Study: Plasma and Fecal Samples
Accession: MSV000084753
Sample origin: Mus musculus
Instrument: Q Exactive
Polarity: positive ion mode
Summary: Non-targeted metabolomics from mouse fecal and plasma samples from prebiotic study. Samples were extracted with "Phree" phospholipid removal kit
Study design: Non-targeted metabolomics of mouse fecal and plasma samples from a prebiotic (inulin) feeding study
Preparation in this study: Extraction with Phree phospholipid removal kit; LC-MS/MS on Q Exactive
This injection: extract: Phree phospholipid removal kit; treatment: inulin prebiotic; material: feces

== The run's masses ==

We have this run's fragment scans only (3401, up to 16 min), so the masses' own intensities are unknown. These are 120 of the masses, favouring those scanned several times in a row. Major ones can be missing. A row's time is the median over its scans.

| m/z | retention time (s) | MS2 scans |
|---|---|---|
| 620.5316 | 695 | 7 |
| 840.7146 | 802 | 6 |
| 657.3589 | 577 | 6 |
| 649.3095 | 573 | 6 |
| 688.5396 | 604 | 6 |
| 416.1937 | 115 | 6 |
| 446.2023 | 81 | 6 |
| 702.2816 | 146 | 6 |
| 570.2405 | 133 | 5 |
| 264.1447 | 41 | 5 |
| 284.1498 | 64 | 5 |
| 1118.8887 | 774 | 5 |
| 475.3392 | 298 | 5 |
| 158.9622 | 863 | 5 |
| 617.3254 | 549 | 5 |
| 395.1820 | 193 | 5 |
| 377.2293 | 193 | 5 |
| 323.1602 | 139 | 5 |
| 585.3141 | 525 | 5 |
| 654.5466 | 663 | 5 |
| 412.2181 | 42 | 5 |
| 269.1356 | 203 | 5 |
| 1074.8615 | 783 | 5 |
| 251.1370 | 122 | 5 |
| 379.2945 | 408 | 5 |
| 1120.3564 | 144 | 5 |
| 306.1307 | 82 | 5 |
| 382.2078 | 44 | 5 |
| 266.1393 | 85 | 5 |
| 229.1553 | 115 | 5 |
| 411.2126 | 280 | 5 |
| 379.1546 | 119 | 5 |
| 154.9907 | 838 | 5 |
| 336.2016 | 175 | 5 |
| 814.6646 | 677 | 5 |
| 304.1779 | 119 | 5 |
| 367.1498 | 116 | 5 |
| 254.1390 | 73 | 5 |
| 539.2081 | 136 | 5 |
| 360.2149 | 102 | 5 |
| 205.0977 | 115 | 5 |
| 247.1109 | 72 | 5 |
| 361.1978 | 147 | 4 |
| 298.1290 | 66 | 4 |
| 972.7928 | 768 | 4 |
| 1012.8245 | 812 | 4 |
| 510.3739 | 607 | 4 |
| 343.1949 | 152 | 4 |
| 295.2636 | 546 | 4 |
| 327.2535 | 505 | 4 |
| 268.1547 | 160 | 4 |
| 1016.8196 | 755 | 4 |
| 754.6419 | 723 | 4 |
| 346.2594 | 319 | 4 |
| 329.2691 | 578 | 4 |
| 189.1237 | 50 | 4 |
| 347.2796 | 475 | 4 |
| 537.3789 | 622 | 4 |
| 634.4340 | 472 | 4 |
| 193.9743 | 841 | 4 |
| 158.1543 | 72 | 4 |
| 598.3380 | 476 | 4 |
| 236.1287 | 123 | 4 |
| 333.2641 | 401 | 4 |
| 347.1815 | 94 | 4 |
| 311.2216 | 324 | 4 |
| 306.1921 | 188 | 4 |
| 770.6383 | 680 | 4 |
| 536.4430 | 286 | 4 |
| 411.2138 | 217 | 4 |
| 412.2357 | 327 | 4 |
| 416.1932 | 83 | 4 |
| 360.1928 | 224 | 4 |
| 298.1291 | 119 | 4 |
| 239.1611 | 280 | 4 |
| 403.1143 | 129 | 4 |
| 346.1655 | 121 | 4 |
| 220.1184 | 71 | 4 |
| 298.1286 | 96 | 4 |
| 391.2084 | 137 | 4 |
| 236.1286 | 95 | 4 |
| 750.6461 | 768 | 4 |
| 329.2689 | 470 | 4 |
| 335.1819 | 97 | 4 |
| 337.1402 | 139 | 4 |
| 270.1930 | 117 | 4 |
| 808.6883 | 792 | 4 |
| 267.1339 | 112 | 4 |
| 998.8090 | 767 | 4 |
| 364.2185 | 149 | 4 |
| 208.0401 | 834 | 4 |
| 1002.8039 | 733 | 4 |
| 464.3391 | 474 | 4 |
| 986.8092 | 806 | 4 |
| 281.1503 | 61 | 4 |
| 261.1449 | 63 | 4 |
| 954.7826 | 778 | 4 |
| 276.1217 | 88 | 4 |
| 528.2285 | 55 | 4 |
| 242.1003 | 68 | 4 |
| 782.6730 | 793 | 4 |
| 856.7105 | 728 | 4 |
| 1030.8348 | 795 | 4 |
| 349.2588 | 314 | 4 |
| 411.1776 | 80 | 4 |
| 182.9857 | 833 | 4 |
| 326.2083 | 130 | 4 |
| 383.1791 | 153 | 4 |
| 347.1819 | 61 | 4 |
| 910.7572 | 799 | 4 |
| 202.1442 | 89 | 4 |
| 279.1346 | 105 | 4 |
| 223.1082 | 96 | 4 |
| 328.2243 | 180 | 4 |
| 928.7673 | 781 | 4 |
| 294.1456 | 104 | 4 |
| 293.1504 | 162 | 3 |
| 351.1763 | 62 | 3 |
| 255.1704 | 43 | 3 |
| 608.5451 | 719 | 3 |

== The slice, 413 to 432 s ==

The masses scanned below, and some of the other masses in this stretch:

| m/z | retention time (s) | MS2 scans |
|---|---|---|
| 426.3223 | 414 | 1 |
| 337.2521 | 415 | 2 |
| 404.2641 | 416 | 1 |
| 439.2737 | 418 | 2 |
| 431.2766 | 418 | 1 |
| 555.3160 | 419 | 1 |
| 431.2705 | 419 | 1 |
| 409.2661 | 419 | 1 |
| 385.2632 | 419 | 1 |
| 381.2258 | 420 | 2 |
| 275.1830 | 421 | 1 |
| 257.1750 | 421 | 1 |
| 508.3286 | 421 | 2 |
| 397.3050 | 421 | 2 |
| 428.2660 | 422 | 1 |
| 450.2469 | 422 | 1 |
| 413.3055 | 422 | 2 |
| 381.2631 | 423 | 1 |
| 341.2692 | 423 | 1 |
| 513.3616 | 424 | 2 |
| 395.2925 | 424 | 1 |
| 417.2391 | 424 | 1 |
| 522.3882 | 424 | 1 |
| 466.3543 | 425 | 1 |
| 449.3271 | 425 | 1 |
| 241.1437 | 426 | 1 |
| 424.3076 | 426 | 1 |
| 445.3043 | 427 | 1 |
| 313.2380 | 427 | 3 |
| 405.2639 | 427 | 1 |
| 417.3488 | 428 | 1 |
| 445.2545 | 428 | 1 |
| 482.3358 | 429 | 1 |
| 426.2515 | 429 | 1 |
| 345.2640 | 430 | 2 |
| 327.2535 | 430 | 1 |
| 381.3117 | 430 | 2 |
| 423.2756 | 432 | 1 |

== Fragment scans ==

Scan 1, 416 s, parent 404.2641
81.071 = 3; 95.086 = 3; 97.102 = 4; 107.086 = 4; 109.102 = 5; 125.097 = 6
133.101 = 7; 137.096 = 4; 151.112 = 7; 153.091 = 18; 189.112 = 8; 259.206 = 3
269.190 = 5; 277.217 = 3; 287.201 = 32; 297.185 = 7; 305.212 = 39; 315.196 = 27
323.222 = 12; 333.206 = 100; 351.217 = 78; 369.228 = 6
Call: C20H38NO7+; most likely C20H34O7 as [M+NH4]+. No structure assigned. Estimated probability 0.98.
Assigned peaks: 109.102 = C8H13+; 125.097 = C8H13O+; 133.101 = C10H13+; 137.096 = C9H13O+; 151.112 = C10H15O+; 153.091 = C9H13O2+; 189.112 = C9H17O4+; 269.190 = C19H25O+; 287.201 = C19H27O2+; 305.212 = C19H29O3+; 315.196 = C20H27O3+; 323.222 = C19H31O4+; 333.206 = C20H29O4+; 351.217 = C20H31O5+ (2 H2O + NH3 lost); 369.228 = C20H33O6+ (H2O + NH3 lost)

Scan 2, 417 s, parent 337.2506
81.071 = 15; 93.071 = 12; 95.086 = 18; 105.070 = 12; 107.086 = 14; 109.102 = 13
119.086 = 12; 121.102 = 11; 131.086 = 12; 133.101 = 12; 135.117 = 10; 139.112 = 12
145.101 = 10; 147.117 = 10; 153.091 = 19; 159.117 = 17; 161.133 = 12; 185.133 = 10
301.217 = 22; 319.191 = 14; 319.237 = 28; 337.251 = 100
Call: Low-mass fragments fit 161.133 C12H17+, 159.117 C12H15+, 147.117 C11H15+, 145.101 C11H13+, 139.112 C9H15O+, 135.117 C10H15+, 133.101 C10H13+, 131.086 C10H11+, 121.102 C9H13+, 119.086 C9H11+, 109.102 C8H13+, 107.086 C8H11+, 105.070 C8H9+, 95.086 C7H11+, 93.071 C7H9+, 81.071 C6H9+. No confident formula. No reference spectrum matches.

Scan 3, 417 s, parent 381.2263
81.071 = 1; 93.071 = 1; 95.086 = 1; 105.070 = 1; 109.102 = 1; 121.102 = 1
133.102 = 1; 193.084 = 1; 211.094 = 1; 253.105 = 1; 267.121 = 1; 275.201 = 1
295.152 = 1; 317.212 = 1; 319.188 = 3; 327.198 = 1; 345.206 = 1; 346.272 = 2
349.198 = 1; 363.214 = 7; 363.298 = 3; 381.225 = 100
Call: C19H34NaO6+; most likely C19H34O6 as [M+Na]+. No structure assigned. Estimated probability 0.74.
Assigned peaks: 81.071 = C6H9+; 93.071 = C7H9+; 95.086 = C7H11+; 105.070 = C8H9+; 109.102 = C8H13+; 121.102 = C9H13+; 133.102 = C10H13+; 193.084 = C9H14NaO3+; 211.094 = C9H16NaO4+; 253.105 = C11H18NaO5+; 267.121 = C12H20NaO5+; 275.201 = C18H27O2+; 295.152 = C14H24NaO5+ (C5H10O lost); 319.188 = C17H28NaO4+ (C2H6O2 lost); 349.198 = C18H30NaO5+ (CH4O lost); 363.214 = C19H32NaO5+ (H2O lost); 381.225 = C19H34NaO6+ (precursor)

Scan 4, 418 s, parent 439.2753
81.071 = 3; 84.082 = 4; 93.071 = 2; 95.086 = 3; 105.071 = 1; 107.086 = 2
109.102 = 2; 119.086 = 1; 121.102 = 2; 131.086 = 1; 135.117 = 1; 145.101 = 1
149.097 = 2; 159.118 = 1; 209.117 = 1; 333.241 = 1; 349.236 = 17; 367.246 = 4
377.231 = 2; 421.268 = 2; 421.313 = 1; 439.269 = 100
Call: Low-mass fragments fit 159.118 C12H15+, 149.097 C10H13O+, 145.101 C11H13+, 135.117 C10H15+, 131.086 C10H11+, 121.102 C9H13+, 119.086 C9H11+, 109.102 C8H13+, 107.086 C8H11+, 105.071 C8H9+, 95.086 C7H11+, 93.071 C7H9+, 84.082 C5H10N+, 81.071 C6H9+. Commonly read as 84.082 (lysine or pipecolate immonium), though other structures fit. No confident formula. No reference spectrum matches.

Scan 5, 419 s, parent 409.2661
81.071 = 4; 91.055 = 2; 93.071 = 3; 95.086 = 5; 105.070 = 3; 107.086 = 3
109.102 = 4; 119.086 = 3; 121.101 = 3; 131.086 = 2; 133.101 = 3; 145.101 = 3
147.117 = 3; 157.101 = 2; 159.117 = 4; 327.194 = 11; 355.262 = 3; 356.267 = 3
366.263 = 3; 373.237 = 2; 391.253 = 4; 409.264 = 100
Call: Low-mass fragments fit 159.117 C12H15+, 157.101 C12H13+, 147.117 C11H15+, 145.101 C11H13+, 133.101 C10H13+, 131.086 C10H11+, 121.101 C9H13+, 119.086 C9H11+, 109.102 C8H13+, 107.086 C8H11+, 105.070 C8H9+, 95.086 C7H11+, 93.071 C7H9+, 91.055 C7H7+, 81.071 C6H9+. Commonly read as 91.055 (benzyl or tropylium), though other structures fit. No confident formula. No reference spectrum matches.

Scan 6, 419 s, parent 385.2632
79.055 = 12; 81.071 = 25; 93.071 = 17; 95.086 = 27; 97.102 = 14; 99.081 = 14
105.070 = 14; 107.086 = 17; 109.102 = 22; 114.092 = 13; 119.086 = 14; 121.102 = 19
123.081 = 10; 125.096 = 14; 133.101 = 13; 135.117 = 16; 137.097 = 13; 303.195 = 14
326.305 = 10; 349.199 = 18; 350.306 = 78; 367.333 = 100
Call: Low-mass fragments fit 137.097 C9H13O+, 135.117 C10H15+, 133.101 C10H13+, 125.096 C8H13O+, 121.102 C9H13+, 119.086 C9H11+, 114.092 C6H12NO+, 109.102 C8H13+, 107.086 C8H11+, 105.070 C8H9+, 99.081 C6H11O+, 97.102 C7H13+, 95.086 C7H11+, 93.071 C7H9+, 81.071 C6H9+, 79.055 C6H7+. No confident formula. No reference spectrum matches.

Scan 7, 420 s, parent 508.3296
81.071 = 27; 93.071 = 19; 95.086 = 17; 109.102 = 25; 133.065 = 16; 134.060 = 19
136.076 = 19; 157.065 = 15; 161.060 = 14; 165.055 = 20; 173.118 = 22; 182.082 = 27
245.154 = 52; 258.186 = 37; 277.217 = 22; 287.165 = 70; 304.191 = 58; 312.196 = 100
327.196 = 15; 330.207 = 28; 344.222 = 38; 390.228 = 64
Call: Low-mass fragments fit 173.118 C9H17O3+, 136.076 C8H10NO+, 109.102 C8H13+, 95.086 C7H11+, 93.071 C7H9+, 81.071 C6H9+. Commonly read as 136.076 (tyrosine immonium), though other structures fit. Candidate ion formulas, none certain: C28H46NO7+ 0.17. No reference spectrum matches.

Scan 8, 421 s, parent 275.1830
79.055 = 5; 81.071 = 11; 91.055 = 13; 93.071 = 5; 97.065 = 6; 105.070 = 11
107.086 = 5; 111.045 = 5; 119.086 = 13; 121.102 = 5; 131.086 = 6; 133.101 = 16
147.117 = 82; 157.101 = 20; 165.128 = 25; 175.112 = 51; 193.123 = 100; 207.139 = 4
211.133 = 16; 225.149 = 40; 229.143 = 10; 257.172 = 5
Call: Low-mass fragments fit 157.101 C12H13+, 147.117 C11H15+, 133.101 C10H13+, 131.086 C10H11+, 119.086 C9H11+, 105.070 C8H9+, 91.055 C7H7+, 81.071 C6H9+. No confident formula. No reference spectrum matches.

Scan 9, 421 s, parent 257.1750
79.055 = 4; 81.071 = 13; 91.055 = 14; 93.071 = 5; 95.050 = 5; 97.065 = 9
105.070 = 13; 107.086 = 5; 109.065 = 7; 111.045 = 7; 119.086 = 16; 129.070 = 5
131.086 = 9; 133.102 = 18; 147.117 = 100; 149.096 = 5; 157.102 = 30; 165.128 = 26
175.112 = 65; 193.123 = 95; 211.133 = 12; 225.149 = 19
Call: C14H25O4+; most likely C14H24O4 as [M+H]+. No structure assigned. Estimated probability 0.94.
Assigned peaks: 79.055 = C6H7+; 81.071 = C6H9+; 91.055 = C7H7+; 93.071 = C7H9+; 95.050 = C6H7O+; 97.065 = C6H9O+; 105.070 = C8H9+; 107.086 = C8H11+; 109.065 = C7H9O+; 111.045 = C6H7O2+; 119.086 = C9H11+; 129.070 = C10H9+; 131.086 = C10H11+; 133.102 = C10H13+; 147.117 = C11H15+; 157.102 = C12H13+; 165.128 = C11H17O+ (C3H8O3 lost); 175.112 = C12H15O+; 193.123 = C12H17O2+; 211.133 = C12H19O3+ (C2H6O lost); 225.149 = C13H21O3+ (CH4O lost)
Possible structures for C14H24O4 [M+H]+ (probability): dimethyl (E)-dodec-2-enedioate, COC(=O)C=CCCCCCCCCC(=O)OC (0.08); dimethyl (E)-5,6-dimethyldec-5-enedioate, COC(=O)CCCC(C)=C(C)CCCC(=O)OC (0.05); dimethyl 6-methylideneundecanedioate, C=C(CCCCC(=O)OC)CCCCC(=O)OC (0.03); none of these (0.84)

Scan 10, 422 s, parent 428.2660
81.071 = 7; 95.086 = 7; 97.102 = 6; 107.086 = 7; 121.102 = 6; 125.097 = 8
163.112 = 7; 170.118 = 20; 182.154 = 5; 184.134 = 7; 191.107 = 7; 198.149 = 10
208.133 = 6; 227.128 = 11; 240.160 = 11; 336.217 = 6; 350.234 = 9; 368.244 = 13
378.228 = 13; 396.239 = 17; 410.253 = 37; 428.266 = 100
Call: Composition C22H38NO7+; not identified further. Estimated probability 0.96.
Assigned peaks: 81.071 = C6H9+; 95.086 = C7H11+; 97.102 = C7H13+; 107.086 = C8H11+; 121.102 = C9H13+; 125.097 = C8H13O+; 163.112 = C11H15O+; 170.118 = C9H16NO2+; 182.154 = C11H20NO+; 184.134 = C10H18NO2+; 191.107 = C12H15O2+; 198.149 = C11H20NO2+; 208.133 = C12H18NO2+; 227.128 = C12H19O4+; 240.160 = C13H22NO3+; 336.217 = C19H30NO4+ (C3H8O3 lost); 350.234 = C20H32NO4+ (C2H6O3 lost); 368.244 = C20H34NO5+ (C2H4O2 lost); 378.228 = C21H32NO5+; 396.239 = C21H34NO6+ (CH4O lost); 410.253 = C22H36NO6+ (H2O lost); 428.266 = C22H38NO7+ (precursor)

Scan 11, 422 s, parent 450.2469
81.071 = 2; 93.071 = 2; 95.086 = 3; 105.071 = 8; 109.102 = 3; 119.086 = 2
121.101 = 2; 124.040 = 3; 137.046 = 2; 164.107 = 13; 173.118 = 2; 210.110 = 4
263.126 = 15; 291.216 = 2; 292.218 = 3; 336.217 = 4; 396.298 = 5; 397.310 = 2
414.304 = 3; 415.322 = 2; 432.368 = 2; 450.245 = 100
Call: Composition C22H37NNaO7+; not identified further. This ion alone may not settle the call. Estimated probability 0.94.
Assigned peaks: 81.071 = C6H9+; 93.071 = C7H9+; 95.086 = C7H11+; 105.071 = C8H9+; 109.102 = C8H13+; 119.086 = C9H11+; 121.101 = C9H13+; 124.040 = C6H6NO2+; 164.107 = C10H14NO+; 173.118 = C9H17O3+; 210.110 = C9H17NNaO3+; 263.126 = C13H20NaO4+; 291.216 = C15H31O5+; 336.217 = C19H30NO4+; 450.245 = C22H37NNaO7+ (precursor)

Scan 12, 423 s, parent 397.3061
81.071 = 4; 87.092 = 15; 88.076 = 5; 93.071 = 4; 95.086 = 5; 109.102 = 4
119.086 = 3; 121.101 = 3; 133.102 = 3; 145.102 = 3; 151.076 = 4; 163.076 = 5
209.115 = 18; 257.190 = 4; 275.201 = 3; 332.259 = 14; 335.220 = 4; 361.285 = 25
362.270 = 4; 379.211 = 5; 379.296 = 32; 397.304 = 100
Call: Losses from the precursor: H2O to 379.296, H2O + NH3 to 362.270, 2 H2O to 361.285. Low-mass fragments fit 145.102 C11H13+, 133.102 C10H13+, 121.101 C9H13+, 119.086 C9H11+, 109.102 C8H13+, 95.086 C7H11+, 93.071 C7H9+, 88.076 C4H10NO+, 87.092 C4H11N2+, 81.071 C6H9+. No confident formula. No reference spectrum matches.

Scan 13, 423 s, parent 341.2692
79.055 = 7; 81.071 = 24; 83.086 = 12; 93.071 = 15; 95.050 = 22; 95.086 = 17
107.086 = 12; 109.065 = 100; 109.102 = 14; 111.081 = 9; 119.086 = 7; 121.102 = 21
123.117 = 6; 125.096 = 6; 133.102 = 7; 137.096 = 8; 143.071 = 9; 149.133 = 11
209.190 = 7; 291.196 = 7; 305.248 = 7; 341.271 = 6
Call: Composition C20H37O4+; not identified further. Estimated probability 1.00.
Assigned peaks: 79.055 = C6H7+; 81.071 = C6H9+; 83.086 = C6H11+; 93.071 = C7H9+; 95.050 = C6H7O+; 95.086 = C7H11+; 107.086 = C8H11+; 109.065 = C7H9O+; 109.102 = C8H13+; 111.081 = C7H11O+; 119.086 = C9H11+; 121.102 = C9H13+; 123.117 = C9H15+; 125.096 = C8H13O+; 133.102 = C10H13+; 137.096 = C9H13O+; 143.071 = C7H11O3+; 149.133 = C11H17+; 209.190 = C14H25O+; 305.248 = C20H33O2+ (2 H2O lost); 341.271 = C20H37O4+ (precursor)

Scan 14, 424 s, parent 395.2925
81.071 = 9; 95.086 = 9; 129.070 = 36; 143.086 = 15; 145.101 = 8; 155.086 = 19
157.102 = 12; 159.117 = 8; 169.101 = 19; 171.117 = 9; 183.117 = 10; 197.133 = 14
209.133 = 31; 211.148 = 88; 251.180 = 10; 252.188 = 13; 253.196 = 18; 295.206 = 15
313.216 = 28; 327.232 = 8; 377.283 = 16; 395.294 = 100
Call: Composition C27H39O2+; not identified further. Estimated probability 0.99.
Assigned peaks: 81.071 = C6H9+; 95.086 = C7H11+; 129.070 = C10H9+; 143.086 = C11H11+; 145.101 = C11H13+; 155.086 = C12H11+; 157.102 = C12H13+; 159.117 = C12H15+; 169.101 = C13H13+; 171.117 = C13H15+; 183.117 = C14H15+; 197.133 = C15H17+; 209.133 = C16H17+; 211.148 = C16H19+; 251.180 = C19H23+; 252.188 = C19H24+•; 253.196 = C19H25+; 295.206 = C21H27O+; 313.216 = C21H29O2+ (C6H10 lost); 327.232 = C22H31O2+ (C5H8 lost); 377.283 = C27H37O+ (H2O lost); 395.294 = C27H39O2+ (precursor)

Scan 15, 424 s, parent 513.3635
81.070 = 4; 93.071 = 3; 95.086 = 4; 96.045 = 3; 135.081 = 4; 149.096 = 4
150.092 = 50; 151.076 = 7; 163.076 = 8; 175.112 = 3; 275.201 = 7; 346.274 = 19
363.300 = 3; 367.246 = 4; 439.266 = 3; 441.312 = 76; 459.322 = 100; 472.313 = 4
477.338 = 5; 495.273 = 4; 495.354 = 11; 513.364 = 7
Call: Losses from the precursor: H2O to 495.354. Low-mass fragments fit 150.092 C9H12NO+. No confident formula. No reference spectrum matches.

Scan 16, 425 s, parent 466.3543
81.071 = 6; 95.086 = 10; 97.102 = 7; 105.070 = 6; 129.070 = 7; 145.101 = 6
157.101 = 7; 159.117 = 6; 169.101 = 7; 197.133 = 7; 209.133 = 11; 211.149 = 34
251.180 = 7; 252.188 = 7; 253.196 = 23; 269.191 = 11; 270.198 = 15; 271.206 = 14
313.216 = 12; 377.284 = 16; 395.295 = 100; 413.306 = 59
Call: Composition C27H48NO5+; not identified further. Estimated probability 1.00.
Assigned peaks: 81.071 = C6H9+; 95.086 = C7H11+; 97.102 = C7H13+; 105.070 = C8H9+; 129.070 = C10H9+; 145.101 = C11H13+; 157.101 = C12H13+; 159.117 = C12H15+; 169.101 = C13H13+; 197.133 = C15H17+; 209.133 = C16H17+; 211.149 = C16H19+; 251.180 = C19H23+; 253.196 = C19H25+; 377.284 = C27H37O+; 395.295 = C27H39O2+; 413.306 = C27H41O3+ (2 H2O + NH3 lost)

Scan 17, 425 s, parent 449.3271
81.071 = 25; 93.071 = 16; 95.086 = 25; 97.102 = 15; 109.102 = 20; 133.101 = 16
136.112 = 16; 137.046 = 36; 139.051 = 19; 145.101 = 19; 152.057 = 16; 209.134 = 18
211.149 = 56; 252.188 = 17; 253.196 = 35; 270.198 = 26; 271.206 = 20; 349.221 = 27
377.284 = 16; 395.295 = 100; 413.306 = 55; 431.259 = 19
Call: Composition C27H45O5+; not identified further. Estimated probability 1.00.
Assigned peaks: 81.071 = C6H9+; 93.071 = C7H9+; 95.086 = C7H11+; 97.102 = C7H13+; 109.102 = C8H13+; 133.101 = C10H13+; 145.101 = C11H13+; 209.134 = C16H17+; 211.149 = C16H19+; 270.198 = C19H26O+•; 271.206 = C19H27O+; 377.284 = C27H37O+; 395.295 = C27H39O2+ (3 H2O lost); 413.306 = C27H41O3+ (2 H2O lost)
Possible structures (probability): CC(CCCC(C)C1C(O)CC2C3C(O)CC4CC(O)CCC4(C)C3CC(O)C21C)C(=O)O as [M+H-H2O]+ (0.15); 7beta,12alpha-Dihydroxy-3-oxo-5beta-cholestan-26-oic acid, CC(CCCC(C)C1CCC2C3C(O)CC4CC(=O)CCC4(C)C3CC(O)C12C)C(=O)O as [M+H]+ (0.07); none of these (0.78)

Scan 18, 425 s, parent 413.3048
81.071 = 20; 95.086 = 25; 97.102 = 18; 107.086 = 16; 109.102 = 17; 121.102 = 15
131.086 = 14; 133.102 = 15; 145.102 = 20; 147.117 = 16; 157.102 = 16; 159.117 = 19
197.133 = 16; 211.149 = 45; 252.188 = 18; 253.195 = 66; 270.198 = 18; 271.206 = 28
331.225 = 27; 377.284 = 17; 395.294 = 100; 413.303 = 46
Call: Composition C27H41O3+; not identified further. Estimated probability 1.00. Likely class: Steroids and steroid derivatives. May be an in-source fragment.
Assigned peaks: 81.071 = C6H9+; 95.086 = C7H11+; 97.102 = C7H13+; 107.086 = C8H11+; 109.102 = C8H13+; 121.102 = C9H13+; 131.086 = C10H11+; 133.102 = C10H13+; 145.102 = C11H13+; 147.117 = C11H15+; 157.102 = C12H13+; 159.117 = C12H15+; 197.133 = C15H17+; 211.149 = C16H19+; 252.188 = C19H24+•; 253.195 = C19H25+; 270.198 = C19H26O+•; 271.206 = C19H27O+; 377.284 = C27H37O+ (2 H2O lost); 395.294 = C27H39O2+ (H2O lost); 413.303 = C27H41O3+ (precursor)

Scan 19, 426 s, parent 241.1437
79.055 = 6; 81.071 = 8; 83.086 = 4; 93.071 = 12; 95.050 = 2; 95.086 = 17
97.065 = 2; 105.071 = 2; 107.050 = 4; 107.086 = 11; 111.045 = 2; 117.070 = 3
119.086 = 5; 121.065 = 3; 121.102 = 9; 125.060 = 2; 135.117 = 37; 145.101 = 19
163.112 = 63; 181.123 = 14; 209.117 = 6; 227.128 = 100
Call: C13H21O4+; most likely C13H20O4 as [M+H]+. No structure assigned. Estimated probability 0.99.
Assigned peaks: 79.055 = C6H7+; 81.071 = C6H9+; 93.071 = C7H9+; 95.086 = C7H11+; 107.086 = C8H11+; 119.086 = C9H11+; 121.102 = C9H13+; 135.117 = C10H15+; 145.101 = C11H13+; 163.112 = C11H15O+ (C2H6O3 lost); 181.123 = C11H17O2+ (C2H4O2 lost); 209.117 = C12H17O3+ (CH4O lost); 227.128 = C12H19O4+ (CH2 lost)

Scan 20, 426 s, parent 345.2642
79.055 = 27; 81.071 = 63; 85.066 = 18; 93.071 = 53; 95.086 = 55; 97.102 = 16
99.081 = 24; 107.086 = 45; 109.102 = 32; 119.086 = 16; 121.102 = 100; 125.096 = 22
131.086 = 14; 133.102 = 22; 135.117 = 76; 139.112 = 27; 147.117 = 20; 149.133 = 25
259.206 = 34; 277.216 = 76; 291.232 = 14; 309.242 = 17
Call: A weak lead: FA 18:1;O3 methyl ester, C19H36O5, [M+H]+. Estimated probability 0.53.
Assigned peaks: 79.055 = C6H7+; 81.071 = C6H9+; 85.066 = C5H9O+; 93.071 = C7H9+; 95.086 = C7H11+; 97.102 = C7H13+; 99.081 = C6H11O+; 107.086 = C8H11+; 109.102 = C8H13+; 119.086 = C9H11+; 121.102 = C9H13+; 125.096 = C8H13O+; 131.086 = C10H11+; 133.102 = C10H13+; 135.117 = C10H15+; 139.112 = C9H15O+; 147.117 = C11H15+; 149.133 = C11H17+; 259.206 = C18H27O+; 277.216 = C18H29O2+; 291.232 = C19H31O2+ (3 H2O lost); 309.242 = C19H33O3+ (2 H2O lost)

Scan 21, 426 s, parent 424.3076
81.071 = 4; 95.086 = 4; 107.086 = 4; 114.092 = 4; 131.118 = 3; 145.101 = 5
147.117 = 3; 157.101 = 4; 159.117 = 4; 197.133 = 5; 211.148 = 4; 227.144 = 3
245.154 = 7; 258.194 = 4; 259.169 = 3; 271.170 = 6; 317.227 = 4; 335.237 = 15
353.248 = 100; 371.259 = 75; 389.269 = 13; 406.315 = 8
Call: Composition C24H42NO5+; not identified further. Estimated probability 1.00.
Assigned peaks: 145.101 = C11H13+; 159.117 = C12H15+; 197.133 = C15H17+; 211.148 = C16H19+; 335.237 = C24H31O+; 353.248 = C24H33O2+; 371.259 = C24H35O3+ (2 H2O + NH3 lost); 389.269 = C24H37O4+ (H2O + NH3 lost)

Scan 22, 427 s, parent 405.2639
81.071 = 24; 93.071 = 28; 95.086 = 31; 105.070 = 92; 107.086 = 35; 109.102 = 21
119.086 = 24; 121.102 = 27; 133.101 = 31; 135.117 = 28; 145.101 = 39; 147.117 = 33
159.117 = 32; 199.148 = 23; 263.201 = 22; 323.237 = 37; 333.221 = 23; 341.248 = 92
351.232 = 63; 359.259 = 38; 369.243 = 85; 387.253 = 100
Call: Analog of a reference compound (CC(CCC(=O)O)C1CCC2C3C(=O)C(O)C4CC(O)CCC4(C)C3CCC12C); mass difference -2.0157, -H2. That gives C24H36O5 ([M+H]+). The formula is firmer than the structure.
Assigned peaks: 81.071 = C6H9+; 93.071 = C7H9+; 95.086 = C7H11+; 105.070 = C8H9+; 107.086 = C8H11+; 109.102 = C8H13+; 119.086 = C9H11+; 121.102 = C9H13+; 133.101 = C10H13+; 135.117 = C10H15+; 145.101 = C11H13+; 147.117 = C11H15+; 159.117 = C12H15+; 199.148 = C15H19+; 323.237 = C23H31O+; 333.221 = C24H29O+; 341.248 = C23H33O2+ (CH2O2 + H2O lost); 351.232 = C24H31O2+ (3 H2O lost); 369.243 = C24H33O3+ (2 H2O lost); 387.253 = C24H35O4+ (H2O lost)

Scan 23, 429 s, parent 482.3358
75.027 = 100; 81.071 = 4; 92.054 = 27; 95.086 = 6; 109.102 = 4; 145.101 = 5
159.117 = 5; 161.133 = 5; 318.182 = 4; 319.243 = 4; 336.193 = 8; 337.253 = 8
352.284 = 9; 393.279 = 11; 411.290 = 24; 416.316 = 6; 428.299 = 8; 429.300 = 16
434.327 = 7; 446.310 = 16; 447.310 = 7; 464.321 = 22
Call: Low-mass fragments fit 145.101 C11H13+, 95.086 C7H11+. No confident formula. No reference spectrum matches.

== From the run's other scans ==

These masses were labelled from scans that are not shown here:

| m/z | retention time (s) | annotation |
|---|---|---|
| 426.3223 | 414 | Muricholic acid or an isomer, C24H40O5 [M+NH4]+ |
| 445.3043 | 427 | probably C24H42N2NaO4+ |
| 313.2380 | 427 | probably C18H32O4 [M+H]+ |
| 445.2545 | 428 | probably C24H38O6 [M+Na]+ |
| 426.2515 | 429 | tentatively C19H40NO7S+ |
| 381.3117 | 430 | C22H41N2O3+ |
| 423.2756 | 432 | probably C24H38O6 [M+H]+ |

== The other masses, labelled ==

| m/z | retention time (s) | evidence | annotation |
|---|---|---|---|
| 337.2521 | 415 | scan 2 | unknown |
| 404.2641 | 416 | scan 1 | probably C20H34O7 [M+NH4]+ |
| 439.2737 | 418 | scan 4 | unknown |
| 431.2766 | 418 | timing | probably [M+Na]+ of the molecule that gives 426.3223 (Muricholic acid or an isomer) |
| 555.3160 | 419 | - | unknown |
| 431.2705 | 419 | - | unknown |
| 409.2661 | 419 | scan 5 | unknown |
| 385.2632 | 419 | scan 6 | unknown |
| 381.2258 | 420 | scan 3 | probably C19H34O6 [M+Na]+ |
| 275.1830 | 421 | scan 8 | unknown |
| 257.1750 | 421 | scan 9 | probably C14H24O4 [M+H]+ |
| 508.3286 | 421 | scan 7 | unknown |
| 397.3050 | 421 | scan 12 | unknown |
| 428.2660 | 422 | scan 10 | C22H38NO7+ |
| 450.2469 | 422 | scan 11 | probably C22H37NNaO7+ |
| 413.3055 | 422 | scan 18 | C27H41O3+ |
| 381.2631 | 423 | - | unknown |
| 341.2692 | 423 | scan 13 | C20H37O4+ |
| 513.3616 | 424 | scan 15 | unknown |
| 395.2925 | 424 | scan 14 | C27H39O2+ |
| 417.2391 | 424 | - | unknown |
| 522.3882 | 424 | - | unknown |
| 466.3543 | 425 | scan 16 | C27H48NO5+ |
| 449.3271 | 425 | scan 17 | C27H45O5+ |
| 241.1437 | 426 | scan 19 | probably C13H20O4 [M+H]+ |
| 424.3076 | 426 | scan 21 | C24H42NO5+ |
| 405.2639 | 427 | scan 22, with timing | probably [M+H-H2O]+ of the molecule that gives 423.2756 (C24H38O6) |
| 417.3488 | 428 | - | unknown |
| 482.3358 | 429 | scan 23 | unknown |
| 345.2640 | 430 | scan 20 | tentatively FA 18:1;O3 methyl ester, C19H36O5 [M+H]+ |
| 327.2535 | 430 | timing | probably [M+H-H2O]+ of the molecule that gives 345.2640 (tentatively FA 18:1;O3 methyl ester) |

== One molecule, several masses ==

- At 414 s, 2 masses probably come from one molecule, Muricholic acid or an isomer (C24H40O5): 426.3223 [M+NH4]+ and 431.2766 [M+Na]+.
- At 430 s, 2 masses probably come from one molecule, tentatively FA 18:1;O3 methyl ester (C19H36O5): 345.2640 [M+H]+ and 327.2535 [M+H-H2O]+.
- At 432 s, 2 masses probably come from one molecule, C24H38O6: 423.2756 [M+H]+ and 405.2639 [M+H-H2O]+.